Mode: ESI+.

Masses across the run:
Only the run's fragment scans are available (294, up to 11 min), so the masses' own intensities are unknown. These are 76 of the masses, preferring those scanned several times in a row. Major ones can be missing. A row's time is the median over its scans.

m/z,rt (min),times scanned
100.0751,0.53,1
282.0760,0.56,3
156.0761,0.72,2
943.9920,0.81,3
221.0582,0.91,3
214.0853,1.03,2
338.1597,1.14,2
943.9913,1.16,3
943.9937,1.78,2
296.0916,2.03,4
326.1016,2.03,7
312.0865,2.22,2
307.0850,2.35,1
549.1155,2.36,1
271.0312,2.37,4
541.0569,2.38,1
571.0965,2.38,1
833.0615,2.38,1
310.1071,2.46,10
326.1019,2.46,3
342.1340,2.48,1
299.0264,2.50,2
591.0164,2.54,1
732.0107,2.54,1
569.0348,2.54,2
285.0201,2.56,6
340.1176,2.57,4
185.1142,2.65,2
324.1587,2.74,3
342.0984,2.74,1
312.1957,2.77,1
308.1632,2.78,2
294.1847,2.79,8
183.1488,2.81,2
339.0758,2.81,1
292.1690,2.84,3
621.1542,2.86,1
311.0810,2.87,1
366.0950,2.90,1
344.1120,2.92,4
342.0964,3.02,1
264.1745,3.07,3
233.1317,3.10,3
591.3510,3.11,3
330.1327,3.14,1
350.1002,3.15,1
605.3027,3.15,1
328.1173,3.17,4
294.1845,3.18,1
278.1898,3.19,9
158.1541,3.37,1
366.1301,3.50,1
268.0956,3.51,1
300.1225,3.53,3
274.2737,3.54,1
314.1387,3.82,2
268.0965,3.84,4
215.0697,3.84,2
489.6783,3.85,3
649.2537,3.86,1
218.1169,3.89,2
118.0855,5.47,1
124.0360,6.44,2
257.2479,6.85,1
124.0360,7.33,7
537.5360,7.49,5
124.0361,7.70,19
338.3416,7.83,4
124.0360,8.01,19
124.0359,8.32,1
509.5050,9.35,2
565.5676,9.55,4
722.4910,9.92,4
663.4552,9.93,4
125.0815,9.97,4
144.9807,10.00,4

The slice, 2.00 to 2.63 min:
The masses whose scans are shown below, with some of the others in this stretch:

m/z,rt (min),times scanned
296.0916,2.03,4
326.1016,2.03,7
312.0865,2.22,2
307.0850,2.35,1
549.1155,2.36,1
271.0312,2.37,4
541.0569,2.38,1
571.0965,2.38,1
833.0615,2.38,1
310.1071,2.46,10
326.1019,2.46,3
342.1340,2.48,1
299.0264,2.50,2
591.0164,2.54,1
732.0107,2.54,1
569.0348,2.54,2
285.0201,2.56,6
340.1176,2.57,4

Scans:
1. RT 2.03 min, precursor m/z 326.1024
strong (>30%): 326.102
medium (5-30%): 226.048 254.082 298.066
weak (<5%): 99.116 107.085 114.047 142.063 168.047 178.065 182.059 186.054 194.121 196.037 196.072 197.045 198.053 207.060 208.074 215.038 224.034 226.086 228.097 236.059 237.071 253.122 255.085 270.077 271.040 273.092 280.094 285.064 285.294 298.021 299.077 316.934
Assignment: Ion C18H16NO5+, likely [M+H]+ of C18H15NO5; structure open.
Peak formulas, by exact mass:
  107.085 = C8H11+
  114.047 = C9H6+•
  178.065 = C13H8N+
  182.059 = C12H8NO+
  186.054 = C11H8NO2+
  196.037 = C9H8O5+•
  196.072 = C10H12O4+•
  197.045 = C9H9O5+
  198.053 = C9H10O5+•
  208.074 = C11H12O4+•
  226.086 = C14H12NO2+
  254.082 = C15H12NO3+ (loss of C3H4O2)
  270.077 = C15H12NO4+ (loss of C3H4O)
  299.077 = C16H13NO5+•
  326.102 = C18H16NO5+ precursor
Ranked candidates for C18H15NO5 [M+H]+:
  CCOC(=O)n1c(-c2ccc(O)cc2)cc(=O)c2cc(O)ccc21 (22%)
  CCOC(=O)n1c(-c2ccc(O)cc2)cc(=O)c2ccc(O)cc21 (18%)
  CCOC(=O)n1c(-c2ccc(O)cc2)cc(=O)c2cccc(O)c21 (7%)
  ethyl 2-(3,4-dihydroxyphenyl)-4-oxoquinoline-1-carboxylate, CCOC(=O)n1c(-c2ccc(O)c(O)c2)cc(=O)c2ccccc21 (6%)
  CCOC(=O)n1c(-c2ccc(O)cc2)cc(=O)c2c(O)cccc21 (5%)
  not listed (42%)

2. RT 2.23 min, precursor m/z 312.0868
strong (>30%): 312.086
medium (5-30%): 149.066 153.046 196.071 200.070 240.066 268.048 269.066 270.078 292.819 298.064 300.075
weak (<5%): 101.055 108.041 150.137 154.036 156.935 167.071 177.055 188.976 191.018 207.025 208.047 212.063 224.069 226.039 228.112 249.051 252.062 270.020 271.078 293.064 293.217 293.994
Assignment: Best ion formula, uncertain: C17H14NO5+.

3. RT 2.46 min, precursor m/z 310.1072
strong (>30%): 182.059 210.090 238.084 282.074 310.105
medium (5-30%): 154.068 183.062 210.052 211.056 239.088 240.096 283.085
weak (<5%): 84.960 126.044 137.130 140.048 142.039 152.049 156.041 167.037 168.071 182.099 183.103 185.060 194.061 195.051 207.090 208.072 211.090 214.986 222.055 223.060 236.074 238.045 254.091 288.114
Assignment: Ion C18H16NO4+, likely [M+H]+ of C18H15NO4; structure open. This scan alone may not settle the call.
Peak formulas, by exact mass:
  182.059 = C12H8NO+
  194.061 = C13H8NO+
  210.090 = C14H12NO+
  238.084 = C15H12NO2+ (loss of C3H4O2)
  282.074 = C16H12NO4+ (loss of C2H4)
  283.085 = C16H13NO4+•
  310.105 = C18H16NO4+ precursor
Ranked candidates for C18H15NO4 [M+H]+:
  ethyl 4-(1,3-dioxo-4H-isoquinolin-2-yl)benzoate, CCOC(=O)c1ccc(N2C(=O)Cc3ccccc3C2=O)cc1 (12%)
  CCOC(=O)c1cnc2c(ccc3cc4c(cc32)OCCO4)c1 (4%)
  ethyl N-(2-oxo-3-phenylchromen-7-yl)carbamate, CCOC(=O)Nc1ccc2cc(-c3ccccc3)c(=O)oc2c1 (3%)
  not listed (81%)

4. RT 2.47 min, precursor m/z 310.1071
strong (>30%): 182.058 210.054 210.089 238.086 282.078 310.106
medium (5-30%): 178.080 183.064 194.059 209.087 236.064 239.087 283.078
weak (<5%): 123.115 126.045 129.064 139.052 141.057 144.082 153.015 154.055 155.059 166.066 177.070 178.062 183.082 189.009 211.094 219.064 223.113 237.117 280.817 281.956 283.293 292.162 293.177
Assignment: Best ion formula, uncertain: C18H16NO4+.
Peak formulas, by exact mass:
  182.058 = C9H10O4+•
  194.059 = C13H8NO+
  210.054 = C13H8NO2+
  238.086 = C15H12NO2+ (loss of C3H4O2)
  282.078 = C16H12NO4+ (loss of C2H4)
  310.106 = C18H16NO4+ precursor

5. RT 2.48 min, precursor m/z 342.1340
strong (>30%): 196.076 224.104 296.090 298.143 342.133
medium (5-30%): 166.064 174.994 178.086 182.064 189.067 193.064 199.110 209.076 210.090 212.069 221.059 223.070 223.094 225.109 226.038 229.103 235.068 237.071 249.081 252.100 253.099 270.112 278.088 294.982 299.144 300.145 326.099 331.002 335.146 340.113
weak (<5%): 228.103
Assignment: Best ion formula, uncertain: C19H20NO5+.
Peak formulas, by exact mass:
  166.064 = C12H8N+
  178.086 = C10H12NO2+
  193.064 = C14H9O+
  196.076 = C13H10NO+
  210.090 = C14H12NO+
  212.069 = C13H10NO2+
  221.059 = C15H9O2+
  224.104 = C12H16O4+•
  228.103 = C14H14NO2+
  252.100 = C16H14NO2+ (loss of C3H6O3)
  270.112 = C16H16NO3+ (loss of C3H4O2)
  296.090 = C17H14NO4+ (loss of C2H6O)
  298.143 = C18H20NO3+ (loss of CO2)
  342.133 = C19H20NO5+ precursor

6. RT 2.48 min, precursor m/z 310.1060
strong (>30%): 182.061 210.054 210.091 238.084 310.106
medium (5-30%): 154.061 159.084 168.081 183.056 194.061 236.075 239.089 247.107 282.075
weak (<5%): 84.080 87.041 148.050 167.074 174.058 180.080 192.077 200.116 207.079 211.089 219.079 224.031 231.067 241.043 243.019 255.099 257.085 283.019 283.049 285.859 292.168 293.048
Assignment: Ion C18H16NO4+, likely [M+H]+ of C18H15NO4; structure open. This scan alone may not settle the call.
Peak formulas, by exact mass:
  168.081 = C12H10N+
  180.080 = C13H10N+
  182.061 = C12H8NO+
  210.054 = C13H8NO2+
  210.091 = C14H12NO+
  219.079 = C16H11O+ (loss of C2H5NO3)
  282.075 = C16H12NO4+ (loss of C2H4)
  310.106 = C18H16NO4+ precursor
Ranked candidates for C18H15NO4 [M+H]+:
  ethyl 4-(1,3-dioxo-4H-isoquinolin-2-yl)benzoate, CCOC(=O)c1ccc(N2C(=O)Cc3ccccc3C2=O)cc1 (12%)
  CCOC(=O)c1cnc2c(ccc3cc4c(cc32)OCCO4)c1 (4%)
  ethyl N-(2-oxo-3-phenylchromen-7-yl)carbamate, CCOC(=O)Nc1ccc2cc(-c3ccccc3)c(=O)oc2c1 (3%)
  not listed (81%)

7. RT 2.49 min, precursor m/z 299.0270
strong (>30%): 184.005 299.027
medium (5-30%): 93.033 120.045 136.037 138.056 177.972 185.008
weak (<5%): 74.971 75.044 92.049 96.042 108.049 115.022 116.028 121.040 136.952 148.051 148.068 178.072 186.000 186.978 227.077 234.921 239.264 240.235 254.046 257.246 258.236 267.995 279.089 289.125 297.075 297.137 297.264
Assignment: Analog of sulfamethizole (Cc1nnc(NS(=O)(=O)c2ccc(N)cc2)s1); mass difference +27.9949, +CO. That gives C10H10N4O3S2 ([M+H]+). Treat the relationship as a lead only.
Peak formulas, by exact mass:
  92.049 = C6H6N+
  93.033 = C6H5O+
  116.028 = C3H6N3S+
  120.045 = C7H6NO+
  136.037 = C5H4N4O+•
  148.051 = C7H6N3O+
  184.005 = C5H4N4O2S+•
  299.027 = C10H11N4O3S2+ precursor

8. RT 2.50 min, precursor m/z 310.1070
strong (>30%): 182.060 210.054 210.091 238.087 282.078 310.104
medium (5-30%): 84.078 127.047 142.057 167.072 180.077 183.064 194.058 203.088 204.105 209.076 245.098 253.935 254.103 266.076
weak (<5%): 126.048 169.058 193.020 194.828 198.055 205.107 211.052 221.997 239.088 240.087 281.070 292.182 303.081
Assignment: Ranked ion formulas (unconfirmed): C10H20N3O6S+, score 0.09.

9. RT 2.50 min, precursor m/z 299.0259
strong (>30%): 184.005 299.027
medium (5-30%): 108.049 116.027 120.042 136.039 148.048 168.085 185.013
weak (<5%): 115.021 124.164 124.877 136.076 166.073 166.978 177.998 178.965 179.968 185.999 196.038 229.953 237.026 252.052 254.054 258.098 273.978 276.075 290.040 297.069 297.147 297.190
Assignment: Ion C10H11N4O3S2+, likely [M+H]+ of C10H10N4O3S2; structure open. Likely class: Benzene and substituted derivatives.
Peak formulas, by exact mass:
  116.027 = C3H6N3S+
  136.039 = C7H6NO2+
  185.013 = C5H5N4O2S+
  237.026 = C9H9N4S2+ (loss of CH2O3)
  299.027 = C10H11N4O3S2+ precursor
Ranked candidates for C10H10N4O3S2 [M+H]+:
  Cc1nnc(NS(=O)(=O)c2ccc(NC=O)cc2)s1 (in silico) (11%)
  4-[(5-methyl-1,3,4-thiadiazol-2-yl)sulfamoyl]benzamide, Cc1nnc(NS(=O)(=O)c2ccc(C(N)=O)cc2)s1 (4%)
  not listed (85%)

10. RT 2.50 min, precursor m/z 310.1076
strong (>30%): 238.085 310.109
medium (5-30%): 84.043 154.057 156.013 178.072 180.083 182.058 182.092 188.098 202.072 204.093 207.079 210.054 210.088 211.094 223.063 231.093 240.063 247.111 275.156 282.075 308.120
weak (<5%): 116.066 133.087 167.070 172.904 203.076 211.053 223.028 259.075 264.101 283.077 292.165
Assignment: Ion C18H16NO4+, likely [M+H]+ of C18H15NO4; structure open.
Peak formulas, by exact mass:
  84.043 = C4H6NO+
  167.070 = C9H11O3+
  182.058 = C9H10O4+•
  204.093 = C16H12+•
  207.079 = C15H11O+
  210.054 = C13H8NO2+
  223.063 = C14H9NO2+•
  238.085 = C15H12NO2+ (loss of C3H4O2)
  264.101 = C17H14NO2+ (loss of CH2O2)
  282.075 = C16H12NO4+ (loss of C2H4)
  310.109 = C18H16NO4+ precursor
Ranked candidates for C18H15NO4 [M+H]+:
  ethyl 4-(1,3-dioxo-4H-isoquinolin-2-yl)benzoate, CCOC(=O)c1ccc(N2C(=O)Cc3ccccc3C2=O)cc1 (14%)
  CCOC(=O)c1cnc2c(ccc3cc4c(cc32)OCCO4)c1 (4%)
  ethyl N-(2-oxo-3-phenylchromen-7-yl)carbamate, CCOC(=O)Nc1ccc2cc(-c3ccccc3)c(=O)oc2c1 (3%)
  not listed (79%)

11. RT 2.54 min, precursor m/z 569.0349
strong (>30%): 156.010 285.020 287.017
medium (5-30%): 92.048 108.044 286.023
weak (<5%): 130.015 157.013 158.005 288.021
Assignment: The ion is C20H19Cl2N8O4S2+.
Peak formulas, by exact mass:
  108.044 = C6H6NO+

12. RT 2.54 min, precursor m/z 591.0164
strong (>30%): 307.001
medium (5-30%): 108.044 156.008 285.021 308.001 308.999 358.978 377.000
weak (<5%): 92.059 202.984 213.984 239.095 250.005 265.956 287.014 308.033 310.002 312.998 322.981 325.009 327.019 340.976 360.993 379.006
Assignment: The ion is C20H18Cl2N8NaO4S2+. Likely class: Benzene and substituted derivatives.
Peak formulas, by exact mass:
  108.044 = C6H6NO+

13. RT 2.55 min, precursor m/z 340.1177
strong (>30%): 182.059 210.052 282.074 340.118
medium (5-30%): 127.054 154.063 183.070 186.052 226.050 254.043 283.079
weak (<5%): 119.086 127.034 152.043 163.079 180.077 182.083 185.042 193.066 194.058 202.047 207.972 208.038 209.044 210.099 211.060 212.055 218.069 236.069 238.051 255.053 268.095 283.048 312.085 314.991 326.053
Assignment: Best ion formula, uncertain: C19H18NO5+.
Peak formulas, by exact mass:
  127.054 = C10H7+
  154.063 = C8H10O3+•
  182.059 = C12H8NO+
  210.052 = C10H10O5+•
  226.050 = C13H8NO3+
  254.043 = C14H8NO4+ (loss of C5H10O)
  282.074 = C16H12NO4+ (loss of C3H6O)
  312.085 = C17H14NO5+ (loss of C2H4)
  340.118 = C19H18NO5+ precursor

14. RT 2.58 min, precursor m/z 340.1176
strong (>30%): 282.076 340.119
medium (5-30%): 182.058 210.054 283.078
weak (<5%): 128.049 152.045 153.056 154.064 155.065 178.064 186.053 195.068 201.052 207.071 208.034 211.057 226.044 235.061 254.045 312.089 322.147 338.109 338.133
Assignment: Best ion formula, uncertain: C19H18NO5+.
Peak formulas, by exact mass:
  182.058 = C9H10O4+•
  210.054 = C13H8NO2+
  254.045 = C14H8NO4+ (loss of C5H10O)
  282.076 = C16H12NO4+ (loss of C3H6O)
  340.119 = C19H18NO5+ precursor

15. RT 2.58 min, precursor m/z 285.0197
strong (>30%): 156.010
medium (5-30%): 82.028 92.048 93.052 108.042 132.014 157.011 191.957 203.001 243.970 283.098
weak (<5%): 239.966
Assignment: [M+H]+ of C10H9ClN4O2S; a weak lead is Sulfaclozine, Nc1ccc(S(=O)(=O)Nc2cncc(Cl)n2)cc1 or something close to it. Likely class: Benzene and substituted derivatives.
Peak formulas, by exact mass:
  82.028 = C4H4NO+
  108.042 = C4H4N4+•
  156.010 = C4H4N4OS+•

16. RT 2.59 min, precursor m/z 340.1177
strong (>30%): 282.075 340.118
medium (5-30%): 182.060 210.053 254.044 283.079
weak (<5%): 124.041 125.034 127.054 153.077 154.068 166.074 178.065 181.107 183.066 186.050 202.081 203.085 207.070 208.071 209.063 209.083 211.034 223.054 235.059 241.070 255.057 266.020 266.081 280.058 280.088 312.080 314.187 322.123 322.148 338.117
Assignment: Best ion formula, uncertain: C19H18NO5+.
Peak formulas, by exact mass:
  182.060 = C12H8NO+
  210.053 = C13H8NO2+
  254.044 = C14H8NO4+ (loss of C5H10O)
  282.075 = C16H12NO4+ (loss of C3H6O)
  340.118 = C19H18NO5+ precursor

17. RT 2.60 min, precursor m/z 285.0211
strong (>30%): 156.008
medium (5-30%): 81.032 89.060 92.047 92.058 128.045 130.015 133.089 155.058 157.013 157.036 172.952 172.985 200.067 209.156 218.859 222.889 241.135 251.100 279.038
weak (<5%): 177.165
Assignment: Likely Sulfachloropyridazine, Nc1ccc(S(=O)(=O)Nc2ccc(Cl)nn2)cc1 or a close isomer (C10H9ClN4O2S, [M+H]+). Likely class: Benzene and substituted derivatives.
Peak formulas, by exact mass:
  128.045 = C4H6N3O2+
  172.985 = C4H2ClN4O2+
Ranked candidates for C10H9ClN4O2S [M+H]+:
  Sulfachloropyridazine, Nc1ccc(S(=O)(=O)Nc2ccc(Cl)nn2)cc1 (33%)
  Sulfaclozine, Nc1ccc(S(=O)(=O)Nc2cncc(Cl)n2)cc1 (24%)
  not listed (43%)

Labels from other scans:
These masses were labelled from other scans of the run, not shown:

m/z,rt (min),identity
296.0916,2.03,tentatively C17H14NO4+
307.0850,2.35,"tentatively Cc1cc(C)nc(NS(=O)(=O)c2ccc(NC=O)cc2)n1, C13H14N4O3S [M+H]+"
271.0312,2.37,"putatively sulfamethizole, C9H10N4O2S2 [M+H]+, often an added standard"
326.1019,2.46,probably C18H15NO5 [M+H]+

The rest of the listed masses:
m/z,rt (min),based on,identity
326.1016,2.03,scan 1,probably C18H15NO5 [M+H]+
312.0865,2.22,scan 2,tentatively C17H14NO5+
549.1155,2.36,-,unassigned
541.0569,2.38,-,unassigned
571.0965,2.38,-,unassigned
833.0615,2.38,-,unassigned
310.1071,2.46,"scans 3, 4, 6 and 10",probably C18H15NO4 [M+H]+
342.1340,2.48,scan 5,tentatively C19H20NO5+
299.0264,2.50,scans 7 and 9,probably C10H10N4O3S2 [M+H]+
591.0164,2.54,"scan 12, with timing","probably [2M+Na]+ of the molecule that gives 285.0201 (likely Sulfachloropyridazine or an isomer), often an added standard"
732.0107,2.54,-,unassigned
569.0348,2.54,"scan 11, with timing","probably [2M+H]+ of the molecule that gives 285.0201 (likely Sulfachloropyridazine or an isomer), often an added standard"
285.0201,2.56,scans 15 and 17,"likely Sulfachloropyridazine or an isomer, C10H9ClN4O2S [M+H]+, often an added standard"
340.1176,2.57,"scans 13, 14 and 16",tentatively C19H18NO5+

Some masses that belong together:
- At 2.56 min, 3 masses probably come from one molecule, likely Sulfachloropyridazine or an isomer (C10H9ClN4O2S), often an added standard: 285.0201 [M+H]+, 569.0348 [2M+H]+ and 591.0164 [2M+Na]+.